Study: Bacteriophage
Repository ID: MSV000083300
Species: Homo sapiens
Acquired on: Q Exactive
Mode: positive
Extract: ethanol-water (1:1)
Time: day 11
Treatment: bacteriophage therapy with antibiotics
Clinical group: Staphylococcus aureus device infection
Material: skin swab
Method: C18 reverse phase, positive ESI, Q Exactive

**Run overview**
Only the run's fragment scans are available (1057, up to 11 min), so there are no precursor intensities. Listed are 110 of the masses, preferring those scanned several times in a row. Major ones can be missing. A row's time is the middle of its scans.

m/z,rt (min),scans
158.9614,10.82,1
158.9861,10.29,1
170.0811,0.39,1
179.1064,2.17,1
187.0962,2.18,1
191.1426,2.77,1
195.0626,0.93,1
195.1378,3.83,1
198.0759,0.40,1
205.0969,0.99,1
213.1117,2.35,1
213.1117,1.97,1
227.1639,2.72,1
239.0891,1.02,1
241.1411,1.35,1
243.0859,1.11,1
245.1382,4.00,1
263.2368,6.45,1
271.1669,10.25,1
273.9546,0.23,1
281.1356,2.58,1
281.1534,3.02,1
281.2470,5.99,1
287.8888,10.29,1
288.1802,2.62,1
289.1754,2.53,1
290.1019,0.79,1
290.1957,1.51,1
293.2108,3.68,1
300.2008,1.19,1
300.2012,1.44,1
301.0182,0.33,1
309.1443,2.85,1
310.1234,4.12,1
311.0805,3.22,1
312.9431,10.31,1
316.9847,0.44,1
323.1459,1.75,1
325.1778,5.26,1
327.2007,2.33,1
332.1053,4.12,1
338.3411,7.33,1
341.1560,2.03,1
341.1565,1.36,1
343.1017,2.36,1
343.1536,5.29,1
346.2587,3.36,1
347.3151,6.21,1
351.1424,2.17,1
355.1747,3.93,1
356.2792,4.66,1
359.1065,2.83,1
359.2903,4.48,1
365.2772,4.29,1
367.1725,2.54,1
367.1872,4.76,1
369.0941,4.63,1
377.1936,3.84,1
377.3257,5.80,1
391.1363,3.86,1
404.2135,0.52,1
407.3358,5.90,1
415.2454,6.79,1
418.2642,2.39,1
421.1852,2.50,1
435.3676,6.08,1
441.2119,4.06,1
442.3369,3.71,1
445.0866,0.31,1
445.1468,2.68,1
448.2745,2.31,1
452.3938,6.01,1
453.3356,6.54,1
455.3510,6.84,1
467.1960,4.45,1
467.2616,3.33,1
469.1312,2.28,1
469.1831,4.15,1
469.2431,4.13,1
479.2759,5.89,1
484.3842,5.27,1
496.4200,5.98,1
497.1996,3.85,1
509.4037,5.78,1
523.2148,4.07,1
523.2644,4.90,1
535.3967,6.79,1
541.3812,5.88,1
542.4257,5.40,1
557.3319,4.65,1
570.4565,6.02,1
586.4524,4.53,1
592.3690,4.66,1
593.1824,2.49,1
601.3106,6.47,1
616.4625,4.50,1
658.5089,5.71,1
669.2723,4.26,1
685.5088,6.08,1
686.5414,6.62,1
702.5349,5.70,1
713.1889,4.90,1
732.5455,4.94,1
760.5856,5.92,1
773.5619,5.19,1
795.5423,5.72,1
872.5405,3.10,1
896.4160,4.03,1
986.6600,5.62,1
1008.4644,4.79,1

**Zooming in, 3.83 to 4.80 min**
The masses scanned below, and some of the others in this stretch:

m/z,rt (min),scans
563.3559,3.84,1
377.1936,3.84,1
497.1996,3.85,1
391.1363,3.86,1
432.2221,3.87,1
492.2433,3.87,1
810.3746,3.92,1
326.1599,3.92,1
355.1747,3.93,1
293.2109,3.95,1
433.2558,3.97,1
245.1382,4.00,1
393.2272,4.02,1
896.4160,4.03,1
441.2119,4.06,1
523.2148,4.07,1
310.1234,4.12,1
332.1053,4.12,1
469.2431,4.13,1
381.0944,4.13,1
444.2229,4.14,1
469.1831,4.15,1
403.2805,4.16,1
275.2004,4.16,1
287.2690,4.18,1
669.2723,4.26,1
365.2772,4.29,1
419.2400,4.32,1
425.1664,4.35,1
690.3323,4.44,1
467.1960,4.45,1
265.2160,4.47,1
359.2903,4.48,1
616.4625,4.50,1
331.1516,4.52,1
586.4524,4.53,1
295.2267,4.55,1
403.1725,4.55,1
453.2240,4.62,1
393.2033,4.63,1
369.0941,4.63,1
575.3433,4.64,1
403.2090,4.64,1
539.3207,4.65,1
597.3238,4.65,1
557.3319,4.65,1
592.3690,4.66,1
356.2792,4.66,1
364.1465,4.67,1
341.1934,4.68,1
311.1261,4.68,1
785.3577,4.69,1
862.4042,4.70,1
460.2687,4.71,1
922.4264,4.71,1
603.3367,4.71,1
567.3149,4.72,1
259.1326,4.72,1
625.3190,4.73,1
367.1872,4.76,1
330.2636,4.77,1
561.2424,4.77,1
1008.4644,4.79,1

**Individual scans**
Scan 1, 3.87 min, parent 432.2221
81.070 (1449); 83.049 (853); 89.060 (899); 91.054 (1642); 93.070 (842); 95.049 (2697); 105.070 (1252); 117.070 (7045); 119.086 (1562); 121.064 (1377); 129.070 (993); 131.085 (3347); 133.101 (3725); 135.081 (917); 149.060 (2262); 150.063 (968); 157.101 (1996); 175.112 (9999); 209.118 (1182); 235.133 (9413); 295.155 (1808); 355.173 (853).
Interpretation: Ion C20H34NO9+, likely [M+NH4]+ of C20H30O9; structure open.
Annotated peaks:
  295.155: C16H23O5+
  235.133: C14H19O3+
  209.118: C12H17O3+
  175.112: C12H15O+
  157.101: C12H13+
  149.060: C9H9O2+
  135.081: C9H11O+
  133.101: C10H13+
  131.085: C10H11+
  129.070: C10H9+
  121.064: C8H9O+
  119.086: C9H11+
  117.070: C9H9+
  105.070: C8H9+
  95.049: C6H7O+
  93.070: C7H9+
  91.054: C7H7+
  89.060: C4H9O2+
  83.049: C5H7O+
  81.070: C6H9+

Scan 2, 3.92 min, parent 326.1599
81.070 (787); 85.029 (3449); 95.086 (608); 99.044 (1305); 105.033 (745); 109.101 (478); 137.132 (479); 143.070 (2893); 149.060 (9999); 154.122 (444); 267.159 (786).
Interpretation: Ion C16H24NO6+, likely [M+NH4]+ of C16H20O6; structure open. Likely class: Benzene and substituted derivatives.
Ranked candidates for C16H20O6 [M+NH4]+:
  CC(=O)CCC(=O)OCCOCCOC(=O)c1ccccc1 (in silico) (0.20)
  not listed (0.80)
Annotated peaks:
  267.159: C15H23O4+ (loss of CHNO2)
  154.122: C9H16NO+
  149.060: C9H9O2+
  143.070: C7H11O3+
  137.132: C10H17+
  109.101: C8H13+
  105.033: C7H5O+
  99.044: C5H7O2+
  95.086: C7H11+
  85.029: C4H5O2+
  81.070: C6H9+

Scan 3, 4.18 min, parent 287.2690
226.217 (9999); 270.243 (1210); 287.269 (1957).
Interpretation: Ion C16H35N2O2+, likely [M+H]+ of C16H34N2O2; structure open.
Ranked candidates for C16H34N2O2 [M+H]+:
  N-[2-(2-hydroxyethylamino)ethyl]dodecanamide, CCCCCCCCCCCC(=O)NCCNCCO (0.23)
  not listed (0.77)
Annotated peaks:
  287.269: C16H35N2O2+ (precursor)
  270.243: C16H32NO2+ (loss of NH3)
  226.217: C14H28NO+ (loss of C2H7NO)

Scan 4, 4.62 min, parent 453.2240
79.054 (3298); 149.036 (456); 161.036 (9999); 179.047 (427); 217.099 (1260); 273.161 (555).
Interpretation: Formula candidates: C20H38O9P+ 0.57; C25H34NaO6+ 0.23. The first would be C20H37O9P as [M+H]+. Assuming C20H38O9P+: peaks explained: 273.161 C14H26O3P+, 217.099 C10H18O3P+, 179.047 C6H12O4P+, 161.036 C6H10O3P+, 149.036 C5H10O3P+, 79.054 C6H7+.

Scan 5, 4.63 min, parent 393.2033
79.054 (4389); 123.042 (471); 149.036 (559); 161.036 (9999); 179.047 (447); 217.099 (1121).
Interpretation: Formula candidates: C18H34O7P+ 0.46; C23H30NaO4+ 0.11. By mass alone: 79.054 C6H7+.

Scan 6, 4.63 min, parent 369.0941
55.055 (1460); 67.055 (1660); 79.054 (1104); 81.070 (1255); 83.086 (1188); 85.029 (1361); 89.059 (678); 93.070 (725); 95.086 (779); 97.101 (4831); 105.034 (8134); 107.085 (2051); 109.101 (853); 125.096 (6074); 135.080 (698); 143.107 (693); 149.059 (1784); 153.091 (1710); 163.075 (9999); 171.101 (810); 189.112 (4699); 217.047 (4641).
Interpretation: Formula candidates: C13H22O10P+ 0.66; C18H18NaO7+ 0.28. Assuming C13H22O10P+: fragment formulas: 217.047 C5H14O7P+, 189.112 C9H17O4+, 171.101 C9H15O3+, 163.075 C10H11O2+, 153.091 C9H13O2+, 149.059 C9H9O2+, 143.107 C8H15O2+, 135.080 C9H11O+, 125.096 C8H13O+, 109.101 C8H13+, 107.085 C8H11+, 105.034 C7H5O+, 97.101 C7H13+, 95.086 C7H11+, 93.070 C7H9+, 89.059 C4H9O2+, 85.029 C4H5O2+, 83.086 C6H11+, 81.070 C6H9+, 79.054 C6H7+, 67.055 C5H7+, 55.055 C4H7+.

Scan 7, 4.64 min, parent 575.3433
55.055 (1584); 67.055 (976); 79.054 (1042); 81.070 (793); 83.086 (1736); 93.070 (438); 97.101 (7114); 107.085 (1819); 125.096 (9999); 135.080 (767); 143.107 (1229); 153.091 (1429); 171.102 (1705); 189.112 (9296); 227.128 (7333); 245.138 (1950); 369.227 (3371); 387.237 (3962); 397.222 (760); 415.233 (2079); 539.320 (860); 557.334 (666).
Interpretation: Tentative composition C29H51O11+.
Annotated peaks:
  557.334: C29H49O10+ (loss of H2O)
  539.320: C29H47O9+ (loss of 2 H2O)
  415.233: C21H35O8+
  397.222: C21H33O7+
  387.237: C20H35O7+
  369.227: C20H33O6+
  245.138: C12H21O5+
  227.128: C12H19O4+
  189.112: C9H17O4+
  171.102: C9H15O3+
  153.091: C9H13O2+
  143.107: C8H15O2+
  135.080: C9H11O+
  125.096: C8H13O+
  107.085: C8H11+
  97.101: C7H13+
  93.070: C7H9+
  83.086: C6H11+
  81.070: C6H9+
  79.054: C6H7+
  67.055: C5H7+
  55.055: C4H7+

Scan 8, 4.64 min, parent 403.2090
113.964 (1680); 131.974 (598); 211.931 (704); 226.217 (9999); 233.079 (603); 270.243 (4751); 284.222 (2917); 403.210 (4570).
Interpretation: Tentative composition C21H32NaO6+. This scan alone may not settle the call. Some main peaks are unassigned, so the spectrum may be mixed.

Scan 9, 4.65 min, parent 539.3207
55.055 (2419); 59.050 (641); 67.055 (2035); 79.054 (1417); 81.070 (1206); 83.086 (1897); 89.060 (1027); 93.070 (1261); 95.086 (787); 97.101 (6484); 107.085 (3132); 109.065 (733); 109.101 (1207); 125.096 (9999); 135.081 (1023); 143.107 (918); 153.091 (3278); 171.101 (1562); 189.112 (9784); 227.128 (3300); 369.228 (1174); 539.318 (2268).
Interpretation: Tentative composition C29H47O9+. Another ion of the same compound would help confirm this.
Annotated peaks:
  539.318: C29H47O9+ (precursor)
  369.228: C20H33O6+
  227.128: C12H19O4+
  189.112: C9H17O4+
  171.101: C9H15O3+
  153.091: C9H13O2+
  143.107: C8H15O2+
  135.081: C9H11O+
  125.096: C8H13O+
  109.101: C8H13+
  109.065: C7H9O+
  107.085: C8H11+
  97.101: C7H13+
  95.086: C7H11+
  93.070: C7H9+
  89.060: C4H9O2+
  83.086: C6H11+
  81.070: C6H9+
  79.054: C6H7+
  67.055: C5H7+
  59.050: C3H7O+
  55.055: C4H7+

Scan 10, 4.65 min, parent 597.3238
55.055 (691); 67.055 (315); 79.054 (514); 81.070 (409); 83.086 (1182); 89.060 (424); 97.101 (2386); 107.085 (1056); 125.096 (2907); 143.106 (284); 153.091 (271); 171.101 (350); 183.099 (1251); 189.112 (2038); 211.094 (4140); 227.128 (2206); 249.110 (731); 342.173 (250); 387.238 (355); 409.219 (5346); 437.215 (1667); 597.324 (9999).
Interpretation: Tentative composition C29H50NaO11+.
Annotated peaks:
  597.324: C29H50NaO11+ (precursor)
  437.215: C21H34NaO8+
  409.219: C20H34NaO7+
  387.238: C20H35O7+
  249.110: C12H18NaO4+
  227.128: C12H19O4+
  211.094: C9H16NaO4+
  189.112: C9H17O4+
  183.099: C8H16NaO3+
  171.101: C9H15O3+
  153.091: C9H13O2+
  143.106: C8H15O2+
  125.096: C8H13O+
  107.085: C8H11+
  97.101: C7H13+
  89.060: C4H9O2+
  83.086: C6H11+
  81.070: C6H9+
  79.054: C6H7+
  67.055: C5H7+
  55.055: C4H7+

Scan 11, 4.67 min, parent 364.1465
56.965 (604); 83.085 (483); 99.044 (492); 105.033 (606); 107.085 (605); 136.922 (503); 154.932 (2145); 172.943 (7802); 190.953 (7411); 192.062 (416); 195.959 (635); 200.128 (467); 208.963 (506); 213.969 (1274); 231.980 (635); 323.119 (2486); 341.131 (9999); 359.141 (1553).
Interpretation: Reads as metal adduct ion.

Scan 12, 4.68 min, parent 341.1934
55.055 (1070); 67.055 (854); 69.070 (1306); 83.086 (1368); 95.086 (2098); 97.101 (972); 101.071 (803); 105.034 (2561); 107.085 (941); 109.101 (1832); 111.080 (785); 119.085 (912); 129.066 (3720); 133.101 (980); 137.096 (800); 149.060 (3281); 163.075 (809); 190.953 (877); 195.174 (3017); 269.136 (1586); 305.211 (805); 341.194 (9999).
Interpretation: Ion C16H30NaO6+, likely [M+Na]+ of C16H30O6; structure open. This scan alone may not settle the call.
Annotated peaks:
  341.194: C16H30NaO6+ (precursor)
  269.136: C12H22NaO5+ (loss of C4H8O)
  195.174: C13H23O+
  163.075: C10H11O2+
  149.060: C9H9O2+
  137.096: C9H13O+
  133.101: C10H13+
  119.085: C9H11+
  111.080: C7H11O+
  109.101: C8H13+
  107.085: C8H11+
  105.034: C7H5O+
  97.101: C7H13+
  95.086: C7H11+
  83.086: C6H11+
  69.070: C5H9+
  67.055: C5H7+
  55.055: C4H7+

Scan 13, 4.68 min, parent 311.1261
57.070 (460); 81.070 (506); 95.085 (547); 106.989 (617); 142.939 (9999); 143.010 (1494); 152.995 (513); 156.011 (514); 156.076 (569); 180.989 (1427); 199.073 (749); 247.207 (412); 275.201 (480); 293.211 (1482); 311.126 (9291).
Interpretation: By mass alone: 156.076 C6H10N3O2+, 95.085 C7H11+, 81.070 C6H9+.

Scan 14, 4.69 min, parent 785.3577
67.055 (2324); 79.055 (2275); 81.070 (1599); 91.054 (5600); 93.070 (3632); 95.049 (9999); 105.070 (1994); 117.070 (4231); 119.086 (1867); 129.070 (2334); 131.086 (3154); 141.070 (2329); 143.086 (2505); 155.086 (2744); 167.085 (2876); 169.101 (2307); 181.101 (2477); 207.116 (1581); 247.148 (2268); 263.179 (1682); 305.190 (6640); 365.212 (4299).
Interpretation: By mass alone: 169.101 C13H13+, 155.086 C12H11+, 143.086 C11H11+, 141.070 C11H9+, 131.086 C10H11+, 129.070 C10H9+, 119.086 C9H11+, 117.070 C9H9+, 105.070 C8H9+, 95.049 C6H7O+, 93.070 C7H9+, 91.054 C7H7+, 81.070 C6H9+, 79.055 C6H7+, 67.055 C5H7+. Possible markers: 91.054 (benzyl or tropylium).

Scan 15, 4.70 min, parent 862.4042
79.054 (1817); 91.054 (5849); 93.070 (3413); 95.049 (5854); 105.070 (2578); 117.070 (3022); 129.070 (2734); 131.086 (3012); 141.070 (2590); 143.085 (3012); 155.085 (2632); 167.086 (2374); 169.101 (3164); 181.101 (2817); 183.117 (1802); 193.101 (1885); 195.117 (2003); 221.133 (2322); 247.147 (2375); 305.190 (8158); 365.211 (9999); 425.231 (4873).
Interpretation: By mass alone: 169.101 C13H13+, 167.086 C13H11+, 155.085 C12H11+, 143.085 C11H11+, 141.070 C11H9+, 131.086 C10H11+, 129.070 C10H9+, 117.070 C9H9+, 105.070 C8H9+, 95.049 C6H7O+, 93.070 C7H9+, 91.054 C7H7+, 79.054 C6H7+. Possible markers: 91.054 (benzyl or tropylium).

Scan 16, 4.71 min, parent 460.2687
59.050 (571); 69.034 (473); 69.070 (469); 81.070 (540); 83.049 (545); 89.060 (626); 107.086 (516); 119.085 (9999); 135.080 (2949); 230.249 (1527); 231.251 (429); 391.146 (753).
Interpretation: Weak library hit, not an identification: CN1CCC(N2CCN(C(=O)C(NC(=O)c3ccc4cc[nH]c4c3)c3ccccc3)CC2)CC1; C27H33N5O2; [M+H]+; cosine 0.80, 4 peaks. Formula candidates: C26H38NO6+ 0.70. Assuming C26H38NO6+: peaks explained: 135.080 C9H11O+, 119.085 C9H11+, 107.086 C8H11+, 83.049 C5H7O+, 81.070 C6H9+, 69.070 C5H9+, 69.034 C4H5O+, 59.050 C3H7O+.

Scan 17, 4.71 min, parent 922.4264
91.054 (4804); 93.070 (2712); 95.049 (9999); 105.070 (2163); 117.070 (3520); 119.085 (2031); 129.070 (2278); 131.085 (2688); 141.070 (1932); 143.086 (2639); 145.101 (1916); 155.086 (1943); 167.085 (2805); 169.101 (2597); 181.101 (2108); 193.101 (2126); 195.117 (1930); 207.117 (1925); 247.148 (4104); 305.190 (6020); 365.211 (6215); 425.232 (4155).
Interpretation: By mass alone: 169.101 C13H13+, 155.086 C12H11+, 145.101 C11H13+, 143.086 C11H11+, 141.070 C11H9+, 131.085 C10H11+, 129.070 C10H9+, 119.085 C9H11+, 117.070 C9H9+, 105.070 C8H9+, 95.049 C6H7O+, 93.070 C7H9+, 91.054 C7H7+. Possible markers: 91.054 (benzyl or tropylium).

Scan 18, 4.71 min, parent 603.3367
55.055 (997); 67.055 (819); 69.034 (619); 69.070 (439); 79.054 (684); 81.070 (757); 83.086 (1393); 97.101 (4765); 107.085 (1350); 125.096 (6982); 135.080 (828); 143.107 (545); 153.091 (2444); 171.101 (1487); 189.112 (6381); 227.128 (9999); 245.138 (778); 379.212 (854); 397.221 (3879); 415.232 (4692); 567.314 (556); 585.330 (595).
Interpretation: Tentative composition C30H51O12+.
Annotated peaks:
  415.232: C21H35O8+
  397.221: C21H33O7+
  379.212: C21H31O6+
  245.138: C12H21O5+
  227.128: C12H19O4+
  189.112: C9H17O4+
  171.101: C9H15O3+
  153.091: C9H13O2+
  143.107: C8H15O2+
  135.080: C9H11O+
  125.096: C8H13O+
  107.085: C8H11+
  97.101: C7H13+
  83.086: C6H11+
  81.070: C6H9+
  79.054: C6H7+
  69.070: C5H9+
  69.034: C4H5O+
  67.055: C5H7+
  55.055: C4H7+

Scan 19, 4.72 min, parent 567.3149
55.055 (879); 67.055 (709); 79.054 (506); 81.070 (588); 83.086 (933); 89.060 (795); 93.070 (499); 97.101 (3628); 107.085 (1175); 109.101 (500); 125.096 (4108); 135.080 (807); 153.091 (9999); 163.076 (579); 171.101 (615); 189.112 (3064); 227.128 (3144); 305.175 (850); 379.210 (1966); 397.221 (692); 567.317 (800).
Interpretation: Tentative composition C30H47O10+. Another ion of the same compound would help confirm this.
Annotated peaks:
  567.317: C30H47O10+ (precursor)
  397.221: C21H33O7+
  379.210: C21H31O6+
  305.175: C18H25O4+
  227.128: C12H19O4+
  189.112: C9H17O4+
  171.101: C9H15O3+
  163.076: C10H11O2+
  153.091: C9H13O2+
  135.080: C9H11O+
  125.096: C8H13O+
  109.101: C8H13+
  107.085: C8H11+
  97.101: C7H13+
  93.070: C7H9+
  89.060: C4H9O2+
  83.086: C6H11+
  81.070: C6H9+
  79.054: C6H7+
  67.055: C5H7+
  55.055: C4H7+

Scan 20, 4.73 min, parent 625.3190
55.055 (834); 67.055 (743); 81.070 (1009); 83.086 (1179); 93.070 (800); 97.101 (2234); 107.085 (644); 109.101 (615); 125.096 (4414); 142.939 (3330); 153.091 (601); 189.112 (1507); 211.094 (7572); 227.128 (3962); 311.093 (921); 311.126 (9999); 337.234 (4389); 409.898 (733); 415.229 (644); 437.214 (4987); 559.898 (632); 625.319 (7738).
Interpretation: Tentative composition C30H50NaO12+.
Annotated peaks:
  625.319: C30H50NaO12+ (precursor)
  437.214: C21H34NaO8+
  415.229: C19H36NaO8+
  337.234: C18H34NaO4+
  227.128: C12H19O4+
  211.094: C9H16NaO4+
  189.112: C9H17O4+
  153.091: C9H13O2+
  125.096: C8H13O+
  109.101: C8H13+
  107.085: C8H11+
  97.101: C7H13+
  93.070: C7H9+
  83.086: C6H11+
  81.070: C6H9+
  67.055: C5H7+
  55.055: C4H7+

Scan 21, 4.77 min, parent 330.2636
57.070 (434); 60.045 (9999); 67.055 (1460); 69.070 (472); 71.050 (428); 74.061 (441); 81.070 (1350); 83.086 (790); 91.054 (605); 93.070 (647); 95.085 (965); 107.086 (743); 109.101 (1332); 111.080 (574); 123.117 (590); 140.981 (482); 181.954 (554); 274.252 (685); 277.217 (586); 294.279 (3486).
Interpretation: Ion C18H36NO4+, likely [M+H]+ of C18H35NO4; structure open.
Annotated peaks:
  123.117: C9H15+
  111.080: C7H11O+
  109.101: C8H13+
  107.086: C8H11+
  95.085: C7H11+
  93.070: C7H9+
  91.054: C7H7+
  83.086: C6H11+
  81.070: C6H9+
  74.061: C3H8NO+
  71.050: C4H7O+
  69.070: C5H9+
  67.055: C5H7+
  60.045: C2H6NO+
  57.070: C4H9+

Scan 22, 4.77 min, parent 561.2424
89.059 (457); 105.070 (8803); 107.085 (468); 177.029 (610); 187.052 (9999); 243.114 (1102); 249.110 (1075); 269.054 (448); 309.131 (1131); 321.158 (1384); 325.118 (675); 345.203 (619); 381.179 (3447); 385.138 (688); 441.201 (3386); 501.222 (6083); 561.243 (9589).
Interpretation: Precursor loses C2H4O2 to 501.222, C6H12O6 to 381.179. By mass alone: 105.070 C8H9+.

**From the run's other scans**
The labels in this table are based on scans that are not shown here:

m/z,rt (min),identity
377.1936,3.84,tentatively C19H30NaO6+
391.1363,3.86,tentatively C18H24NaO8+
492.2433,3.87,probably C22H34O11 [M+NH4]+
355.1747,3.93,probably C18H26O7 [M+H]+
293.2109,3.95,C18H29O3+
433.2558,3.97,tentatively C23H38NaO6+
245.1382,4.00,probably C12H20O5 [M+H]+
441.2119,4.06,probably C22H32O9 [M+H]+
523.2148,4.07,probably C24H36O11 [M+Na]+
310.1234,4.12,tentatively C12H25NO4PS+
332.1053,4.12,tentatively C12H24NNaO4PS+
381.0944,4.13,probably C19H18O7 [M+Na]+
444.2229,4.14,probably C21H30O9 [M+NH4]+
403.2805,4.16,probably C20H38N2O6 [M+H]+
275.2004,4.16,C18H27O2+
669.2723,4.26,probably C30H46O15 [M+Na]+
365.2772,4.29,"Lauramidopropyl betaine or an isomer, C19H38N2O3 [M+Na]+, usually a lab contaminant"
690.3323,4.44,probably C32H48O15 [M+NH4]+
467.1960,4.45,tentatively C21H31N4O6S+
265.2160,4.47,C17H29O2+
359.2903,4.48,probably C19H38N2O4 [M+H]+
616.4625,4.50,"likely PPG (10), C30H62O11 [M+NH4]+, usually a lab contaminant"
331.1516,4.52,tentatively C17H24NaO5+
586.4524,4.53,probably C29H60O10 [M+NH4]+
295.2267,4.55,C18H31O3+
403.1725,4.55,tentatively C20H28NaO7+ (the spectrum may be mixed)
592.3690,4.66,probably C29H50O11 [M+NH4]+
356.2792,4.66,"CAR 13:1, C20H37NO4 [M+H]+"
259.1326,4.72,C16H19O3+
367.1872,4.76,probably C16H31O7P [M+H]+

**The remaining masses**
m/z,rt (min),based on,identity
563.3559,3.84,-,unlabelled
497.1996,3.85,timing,probably [M+Na]+ of the molecule that gives 492.2433 (C22H34O11)
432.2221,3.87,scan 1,probably C20H30O9 [M+NH4]+
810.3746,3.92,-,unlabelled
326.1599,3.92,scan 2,probably C16H20O6 [M+NH4]+
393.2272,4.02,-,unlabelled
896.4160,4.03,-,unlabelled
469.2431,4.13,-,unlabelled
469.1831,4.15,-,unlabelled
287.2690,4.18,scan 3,probably C16H34N2O2 [M+H]+
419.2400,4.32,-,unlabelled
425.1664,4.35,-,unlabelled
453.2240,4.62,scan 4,unlabelled
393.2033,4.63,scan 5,unlabelled
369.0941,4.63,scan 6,unlabelled
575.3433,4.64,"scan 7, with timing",probably [M+H]+ of the molecule that gives 592.3690 (C29H50O11)
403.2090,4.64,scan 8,tentatively C21H32NaO6+ (the spectrum may be mixed)
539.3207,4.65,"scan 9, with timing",probably [M+H-2H2O]+ of the molecule that gives 592.3690 (C29H50O11)
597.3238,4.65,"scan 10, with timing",probably [M+Na]+ of the molecule that gives 592.3690 (C29H50O11)
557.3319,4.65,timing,probably [M+H-H2O]+ of the molecule that gives 592.3690 (C29H50O11)
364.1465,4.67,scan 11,probably a metal adduct ion
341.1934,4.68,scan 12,probably C16H30O6 [M+Na]+
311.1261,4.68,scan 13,unlabelled
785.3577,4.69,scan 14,unlabelled
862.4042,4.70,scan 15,unlabelled
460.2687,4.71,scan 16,unlabelled
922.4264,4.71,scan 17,unlabelled
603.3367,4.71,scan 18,tentatively C30H51O12+
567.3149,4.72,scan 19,tentatively C30H47O10+
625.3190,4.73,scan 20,tentatively C30H50NaO12+
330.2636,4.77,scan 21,probably C18H35NO4 [M+H]+
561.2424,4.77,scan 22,unlabelled
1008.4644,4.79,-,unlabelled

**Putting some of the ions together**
- At 3.87 min, 2 masses probably come from one molecule, C22H34O11: 492.2433 [M+NH4]+ and 497.1996 [M+Na]+.
- At 4.66 min, 5 masses probably come from one molecule, C29H50O11: 592.3690 [M+NH4]+, 575.3433 [M+H]+, 597.3238 [M+Na]+, 557.3319 [M+H-H2O]+ and 539.3207 [M+H-2H2O]+.